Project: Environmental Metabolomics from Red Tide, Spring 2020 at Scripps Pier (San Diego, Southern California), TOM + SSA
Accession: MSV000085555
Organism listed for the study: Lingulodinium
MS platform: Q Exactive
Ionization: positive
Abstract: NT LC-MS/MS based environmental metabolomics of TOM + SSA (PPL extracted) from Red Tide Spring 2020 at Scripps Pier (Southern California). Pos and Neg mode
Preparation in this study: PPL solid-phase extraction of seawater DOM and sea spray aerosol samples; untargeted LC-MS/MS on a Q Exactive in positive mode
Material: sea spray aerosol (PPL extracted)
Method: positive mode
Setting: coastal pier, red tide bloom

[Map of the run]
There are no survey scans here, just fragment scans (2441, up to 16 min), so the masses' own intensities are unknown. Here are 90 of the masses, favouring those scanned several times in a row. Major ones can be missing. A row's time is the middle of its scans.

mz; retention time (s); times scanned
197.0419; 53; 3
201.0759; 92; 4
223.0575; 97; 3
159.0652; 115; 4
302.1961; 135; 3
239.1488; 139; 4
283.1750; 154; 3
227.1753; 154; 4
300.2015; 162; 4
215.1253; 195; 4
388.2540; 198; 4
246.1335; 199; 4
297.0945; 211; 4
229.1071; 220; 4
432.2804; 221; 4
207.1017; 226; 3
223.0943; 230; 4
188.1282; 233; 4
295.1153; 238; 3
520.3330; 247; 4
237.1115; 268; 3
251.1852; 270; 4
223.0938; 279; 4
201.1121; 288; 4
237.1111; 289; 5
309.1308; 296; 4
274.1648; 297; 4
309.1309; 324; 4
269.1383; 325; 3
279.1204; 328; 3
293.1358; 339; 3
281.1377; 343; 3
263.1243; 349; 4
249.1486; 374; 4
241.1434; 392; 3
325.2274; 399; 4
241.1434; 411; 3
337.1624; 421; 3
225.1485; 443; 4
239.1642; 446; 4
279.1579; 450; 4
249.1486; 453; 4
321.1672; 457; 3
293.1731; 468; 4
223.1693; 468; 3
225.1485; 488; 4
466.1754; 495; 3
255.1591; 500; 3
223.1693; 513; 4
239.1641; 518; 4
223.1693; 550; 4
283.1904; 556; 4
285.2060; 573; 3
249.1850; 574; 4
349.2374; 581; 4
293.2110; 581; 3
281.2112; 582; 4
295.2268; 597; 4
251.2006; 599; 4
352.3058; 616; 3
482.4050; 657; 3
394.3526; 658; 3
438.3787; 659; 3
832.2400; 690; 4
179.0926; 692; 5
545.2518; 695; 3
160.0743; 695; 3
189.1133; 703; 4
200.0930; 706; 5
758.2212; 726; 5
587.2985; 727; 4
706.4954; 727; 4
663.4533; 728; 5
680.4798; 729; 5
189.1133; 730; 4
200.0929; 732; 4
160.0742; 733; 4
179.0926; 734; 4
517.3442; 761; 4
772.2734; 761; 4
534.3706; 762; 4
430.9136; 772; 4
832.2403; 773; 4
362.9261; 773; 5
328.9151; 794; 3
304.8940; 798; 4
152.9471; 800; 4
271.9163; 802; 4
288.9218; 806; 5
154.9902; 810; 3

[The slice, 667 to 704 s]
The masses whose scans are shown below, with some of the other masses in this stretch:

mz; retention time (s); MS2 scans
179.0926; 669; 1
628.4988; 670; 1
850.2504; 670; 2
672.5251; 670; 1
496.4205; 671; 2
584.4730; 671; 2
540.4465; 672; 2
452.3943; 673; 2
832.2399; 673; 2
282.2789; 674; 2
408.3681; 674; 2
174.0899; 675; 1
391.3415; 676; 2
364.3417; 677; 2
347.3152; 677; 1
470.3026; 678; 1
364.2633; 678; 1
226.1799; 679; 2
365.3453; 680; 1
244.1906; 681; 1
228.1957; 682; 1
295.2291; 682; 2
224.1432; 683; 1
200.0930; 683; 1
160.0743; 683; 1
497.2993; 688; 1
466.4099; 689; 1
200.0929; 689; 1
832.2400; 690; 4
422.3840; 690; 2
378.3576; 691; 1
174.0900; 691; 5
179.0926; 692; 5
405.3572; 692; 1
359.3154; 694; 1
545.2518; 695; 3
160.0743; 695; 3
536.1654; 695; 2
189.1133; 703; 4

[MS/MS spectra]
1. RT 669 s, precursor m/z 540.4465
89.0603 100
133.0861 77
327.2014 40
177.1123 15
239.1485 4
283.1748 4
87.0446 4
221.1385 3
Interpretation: Tentatively CCCCCCCCCCCCCCOCCOCCOCCOCCOCCOCCOCCO or a related isomer (C28H58O8, [M+NH4]+). Class: Organooxygen compounds.
Peak assignments: 327.2014 C14H31O8+

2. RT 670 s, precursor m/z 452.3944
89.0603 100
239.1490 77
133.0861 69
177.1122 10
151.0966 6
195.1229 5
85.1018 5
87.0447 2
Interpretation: [M+NH4]+ of C24H50O6; probably CCCCCCCCCCCCCCOCCOCCOCCOCCOCCO or a near isomer.
Peak assignments: 85.1018 C6H13+; 151.0966 C6H15O4+; 195.1229 C8H19O5+; 239.1490 C10H23O6+

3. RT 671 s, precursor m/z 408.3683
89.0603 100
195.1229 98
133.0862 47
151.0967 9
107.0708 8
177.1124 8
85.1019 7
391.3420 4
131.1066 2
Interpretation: Tentatively 2-[2-[2-(2-tetradecoxyethoxy)ethoxy]ethoxy]ethanol, CCCCCCCCCCCCCCOCCOCCOCCOCCO or a related isomer (C22H46O5, [M+NH4]+). Class: Organooxygen compounds.
Peak assignments: 85.1019 C6H13+; 107.0708 C4H11O3+; 151.0967 C6H15O4+; 195.1229 C8H19O5+

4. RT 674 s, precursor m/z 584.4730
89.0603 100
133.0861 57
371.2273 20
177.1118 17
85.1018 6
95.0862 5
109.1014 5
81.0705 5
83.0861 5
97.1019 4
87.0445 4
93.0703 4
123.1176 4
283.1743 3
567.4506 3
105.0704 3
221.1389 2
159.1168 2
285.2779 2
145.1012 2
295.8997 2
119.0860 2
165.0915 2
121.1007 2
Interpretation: Tentatively CCCCCCCCCCCCCCOCCOCCOCCOCCOCCOCCOCCOCCO or a related isomer (C30H62O9, [M+NH4]+).
Peak assignments: 81.0705 C6H9+; 83.0861 C6H11+; 85.1018 C6H13+; 89.0603 C4H9O2+; 95.0862 C7H11+; 97.1019 C7H13+; 109.1014 C8H13+; 177.1118 C8H17O4+

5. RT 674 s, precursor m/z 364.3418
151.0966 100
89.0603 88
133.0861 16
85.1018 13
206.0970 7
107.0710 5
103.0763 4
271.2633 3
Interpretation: Tentatively 2-[2-(2-tetradecoxyethoxy)ethoxy]ethanol, CCCCCCCCCCCCCCOCCOCCOCCO or a related isomer (C20H42O4, [M+NH4]+).
Peak assignments: 85.1018 C6H13+; 103.0763 C5H11O2+; 107.0710 C4H11O3+; 151.0966 C6H15O4+

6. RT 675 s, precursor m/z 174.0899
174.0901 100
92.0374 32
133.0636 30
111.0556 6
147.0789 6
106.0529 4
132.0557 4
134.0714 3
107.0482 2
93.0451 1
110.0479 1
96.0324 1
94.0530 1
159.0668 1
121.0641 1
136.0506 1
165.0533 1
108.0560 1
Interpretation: Neutral losses: HCN to 147.0789. By mass alone: 134.0714 C7H8N3+, 132.0557 C7H6N3+.

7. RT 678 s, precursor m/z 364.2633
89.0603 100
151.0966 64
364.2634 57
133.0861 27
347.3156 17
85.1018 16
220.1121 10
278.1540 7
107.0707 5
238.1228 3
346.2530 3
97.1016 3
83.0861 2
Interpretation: By mass alone: 89.0603 C4H9O2+, 85.1018 C6H13+. Possible markers: 89.0603 (polyethylene glycol unit).

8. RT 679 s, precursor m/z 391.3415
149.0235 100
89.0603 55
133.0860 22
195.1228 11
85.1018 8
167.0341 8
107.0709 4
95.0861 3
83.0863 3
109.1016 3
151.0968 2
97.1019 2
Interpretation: Elutes with scan 3, and together they fit one molecule, C22H46O5, as [M+NH4]+ there and [M+H]+ here. So this ion is probably C22H47O5+.

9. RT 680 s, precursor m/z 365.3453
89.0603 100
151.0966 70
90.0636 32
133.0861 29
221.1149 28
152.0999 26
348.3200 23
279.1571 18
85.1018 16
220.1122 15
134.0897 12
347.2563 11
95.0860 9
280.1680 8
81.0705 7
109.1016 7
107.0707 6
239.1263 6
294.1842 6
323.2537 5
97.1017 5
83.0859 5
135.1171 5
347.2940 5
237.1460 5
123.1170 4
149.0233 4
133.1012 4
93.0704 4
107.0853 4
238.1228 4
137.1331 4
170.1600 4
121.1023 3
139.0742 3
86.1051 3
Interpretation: Tentatively 2-[2-(2-tetradecoxyethoxy)ethoxy]ethanol, CCCCCCCCCCCCCCOCCOCCOCCO or a related isomer (C20H42O4, [M+NH4]+). What was isolated is the M+1 isotope of that ion.

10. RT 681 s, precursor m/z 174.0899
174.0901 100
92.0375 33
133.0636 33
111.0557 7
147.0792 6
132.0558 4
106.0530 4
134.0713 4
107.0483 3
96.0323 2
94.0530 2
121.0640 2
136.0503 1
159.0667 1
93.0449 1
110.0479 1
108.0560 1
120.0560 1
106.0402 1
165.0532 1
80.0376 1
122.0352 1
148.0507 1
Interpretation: Neutral losses: HCN to 147.0792. By mass alone: 134.0713 C7H8N3+, 132.0558 C7H6N3+.

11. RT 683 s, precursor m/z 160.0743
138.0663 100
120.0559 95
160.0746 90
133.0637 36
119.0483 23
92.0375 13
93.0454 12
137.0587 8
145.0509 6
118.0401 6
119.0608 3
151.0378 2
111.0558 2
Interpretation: Neutral losses: HCN to 133.0637. By mass alone: 145.0509 C7H5N4+, 120.0559 C6H6N3+, 118.0401 C6H4N3+, 93.0454 C5H5N2+.

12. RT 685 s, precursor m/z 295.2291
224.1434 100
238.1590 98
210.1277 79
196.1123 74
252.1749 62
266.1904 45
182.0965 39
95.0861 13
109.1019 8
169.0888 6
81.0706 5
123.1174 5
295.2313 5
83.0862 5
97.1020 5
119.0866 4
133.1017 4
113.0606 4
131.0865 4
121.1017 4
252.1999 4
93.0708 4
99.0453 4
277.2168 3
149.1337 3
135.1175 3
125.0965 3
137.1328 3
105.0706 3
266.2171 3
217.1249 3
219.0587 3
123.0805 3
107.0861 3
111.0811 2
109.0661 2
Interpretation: By mass alone: 123.1174 C9H15+, 109.1019 C8H13+, 95.0861 C7H11+.

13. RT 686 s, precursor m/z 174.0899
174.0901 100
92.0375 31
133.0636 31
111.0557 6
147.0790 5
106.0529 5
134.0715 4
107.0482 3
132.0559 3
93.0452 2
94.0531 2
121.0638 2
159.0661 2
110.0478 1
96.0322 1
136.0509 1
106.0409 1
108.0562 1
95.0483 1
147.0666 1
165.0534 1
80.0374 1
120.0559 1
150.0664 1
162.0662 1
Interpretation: Neutral losses: HCN to 147.0790. By mass alone: 134.0715 C7H8N3+, 132.0559 C7H6N3+.

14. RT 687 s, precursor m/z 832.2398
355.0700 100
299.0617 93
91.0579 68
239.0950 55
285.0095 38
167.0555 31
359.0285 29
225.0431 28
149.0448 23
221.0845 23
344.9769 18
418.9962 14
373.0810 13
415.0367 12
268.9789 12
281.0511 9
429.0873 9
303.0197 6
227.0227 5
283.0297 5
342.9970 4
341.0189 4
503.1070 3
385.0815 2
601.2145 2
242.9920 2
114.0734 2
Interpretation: Likely siloxane background ion.

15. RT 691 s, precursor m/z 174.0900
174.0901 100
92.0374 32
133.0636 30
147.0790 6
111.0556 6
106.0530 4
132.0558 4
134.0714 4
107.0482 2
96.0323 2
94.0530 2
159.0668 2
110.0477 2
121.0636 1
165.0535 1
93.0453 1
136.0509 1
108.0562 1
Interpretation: Neutral losses: HCN to 147.0790. By mass alone: 134.0714 C7H8N3+, 132.0558 C7H6N3+.

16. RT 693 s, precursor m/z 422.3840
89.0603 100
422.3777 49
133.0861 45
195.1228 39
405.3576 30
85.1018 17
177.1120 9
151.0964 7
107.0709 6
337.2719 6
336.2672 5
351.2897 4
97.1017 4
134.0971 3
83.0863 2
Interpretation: Tentatively 2-[2-[2-(2-pentadecoxyethoxy)ethoxy]ethoxy]ethanol, CCCCCCCCCCCCCCCOCCOCCOCCOCCO or a related isomer (C23H48O5, [M+NH4]+). Class: Organooxygen compounds.
Peak assignments: 85.1018 C6H13+; 97.1017 C7H13+; 107.0709 C4H11O3+; 151.0964 C6H15O4+; 195.1228 C8H19O5+; 405.3576 C23H49O5+

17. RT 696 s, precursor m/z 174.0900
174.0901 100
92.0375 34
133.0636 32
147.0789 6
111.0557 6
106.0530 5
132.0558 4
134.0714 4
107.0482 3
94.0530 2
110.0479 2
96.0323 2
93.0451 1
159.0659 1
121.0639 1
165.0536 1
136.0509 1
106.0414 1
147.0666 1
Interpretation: Neutral losses: HCN to 147.0789. By mass alone: 134.0714 C7H8N3+, 132.0558 C7H6N3+.

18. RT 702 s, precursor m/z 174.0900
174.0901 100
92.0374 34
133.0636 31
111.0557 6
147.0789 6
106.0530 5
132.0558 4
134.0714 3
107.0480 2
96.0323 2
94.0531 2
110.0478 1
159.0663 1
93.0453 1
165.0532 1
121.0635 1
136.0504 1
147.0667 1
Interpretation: Neutral losses: HCN to 147.0789. By mass alone: 134.0714 C7H8N3+, 132.0558 C7H6N3+.

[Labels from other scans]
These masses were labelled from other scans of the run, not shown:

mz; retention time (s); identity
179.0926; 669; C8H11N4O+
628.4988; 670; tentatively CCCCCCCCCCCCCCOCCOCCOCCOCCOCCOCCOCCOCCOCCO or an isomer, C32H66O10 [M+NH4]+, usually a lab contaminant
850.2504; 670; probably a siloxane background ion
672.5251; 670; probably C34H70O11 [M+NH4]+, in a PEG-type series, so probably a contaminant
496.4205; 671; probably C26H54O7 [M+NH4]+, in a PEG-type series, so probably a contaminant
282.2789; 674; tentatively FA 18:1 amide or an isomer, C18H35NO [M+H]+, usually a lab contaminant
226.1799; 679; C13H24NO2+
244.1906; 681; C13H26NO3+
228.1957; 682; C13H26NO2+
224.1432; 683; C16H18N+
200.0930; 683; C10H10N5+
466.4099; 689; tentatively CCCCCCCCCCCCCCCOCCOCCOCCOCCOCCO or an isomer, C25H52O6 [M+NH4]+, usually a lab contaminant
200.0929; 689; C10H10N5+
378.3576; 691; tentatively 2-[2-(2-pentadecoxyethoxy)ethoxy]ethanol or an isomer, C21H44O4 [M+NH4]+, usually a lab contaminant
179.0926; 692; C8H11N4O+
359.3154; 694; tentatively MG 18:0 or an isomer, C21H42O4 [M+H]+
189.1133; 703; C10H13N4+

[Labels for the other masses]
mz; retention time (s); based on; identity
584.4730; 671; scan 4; tentatively CCCCCCCCCCCCCCOCCOCCOCCOCCOCCOCCOCCOCCO or an isomer, C30H62O9 [M+NH4]+, usually a lab contaminant
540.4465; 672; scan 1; tentatively CCCCCCCCCCCCCCOCCOCCOCCOCCOCCOCCOCCO or an isomer, C28H58O8 [M+NH4]+, usually a lab contaminant
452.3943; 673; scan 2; likely CCCCCCCCCCCCCCOCCOCCOCCOCCOCCO or an isomer, C24H50O6 [M+NH4]+, usually a lab contaminant
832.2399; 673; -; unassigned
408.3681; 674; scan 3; tentatively 2-[2-[2-(2-tetradecoxyethoxy)ethoxy]ethoxy]ethanol or an isomer, C22H46O5 [M+NH4]+, usually a lab contaminant
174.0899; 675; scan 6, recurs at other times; unassigned (perhaps background, or a peak's tail)
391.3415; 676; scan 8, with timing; probably [M+H]+ of the molecule that gives 408.3681 (C22H46O5), usually a lab contaminant
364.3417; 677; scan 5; tentatively 2-[2-(2-tetradecoxyethoxy)ethoxy]ethanol or an isomer, C20H42O4 [M+NH4]+, usually a lab contaminant
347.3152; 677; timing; probably [M+H]+ of the molecule that gives 364.3417 (tentatively 2-[2-(2-tetradecoxyethoxy)ethoxy]ethanol or an isomer), usually a lab contaminant
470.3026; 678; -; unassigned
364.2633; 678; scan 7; unassigned
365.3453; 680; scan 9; perhaps an isotope peak of C20H46NO4+
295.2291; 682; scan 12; unassigned
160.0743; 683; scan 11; unassigned
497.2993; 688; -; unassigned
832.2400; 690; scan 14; probably a siloxane background ion
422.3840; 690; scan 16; tentatively 2-[2-[2-(2-pentadecoxyethoxy)ethoxy]ethoxy]ethanol or an isomer, C23H48O5 [M+NH4]+, usually a lab contaminant
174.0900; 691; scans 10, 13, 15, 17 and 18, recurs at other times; unassigned (perhaps background, or a peak's tail)
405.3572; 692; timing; probably [M+H]+ of the molecule that gives 422.3840 (C23H48O5), usually a lab contaminant
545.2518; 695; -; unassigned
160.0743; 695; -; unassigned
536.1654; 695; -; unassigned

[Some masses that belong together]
- At 674 s, 2 masses probably come from one molecule, tentatively 2-[2-[2-(2-tetradecoxyethoxy)ethoxy]ethoxy]ethanol or an isomer (C22H46O5), usually a lab contaminant: 408.3681 [M+NH4]+ and 391.3415 [M+H]+.
- At 677 s, 2 masses probably come from one molecule, tentatively 2-[2-(2-tetradecoxyethoxy)ethoxy]ethanol or an isomer (C20H42O4), usually a lab contaminant: 364.3417 [M+NH4]+ and 347.3152 [M+H]+.
- At 690 s, 2 masses probably come from one molecule, tentatively 2-[2-[2-(2-pentadecoxyethoxy)ethoxy]ethoxy]ethanol or an isomer (C23H48O5), usually a lab contaminant: 422.3840 [M+NH4]+ and 405.3572 [M+H]+.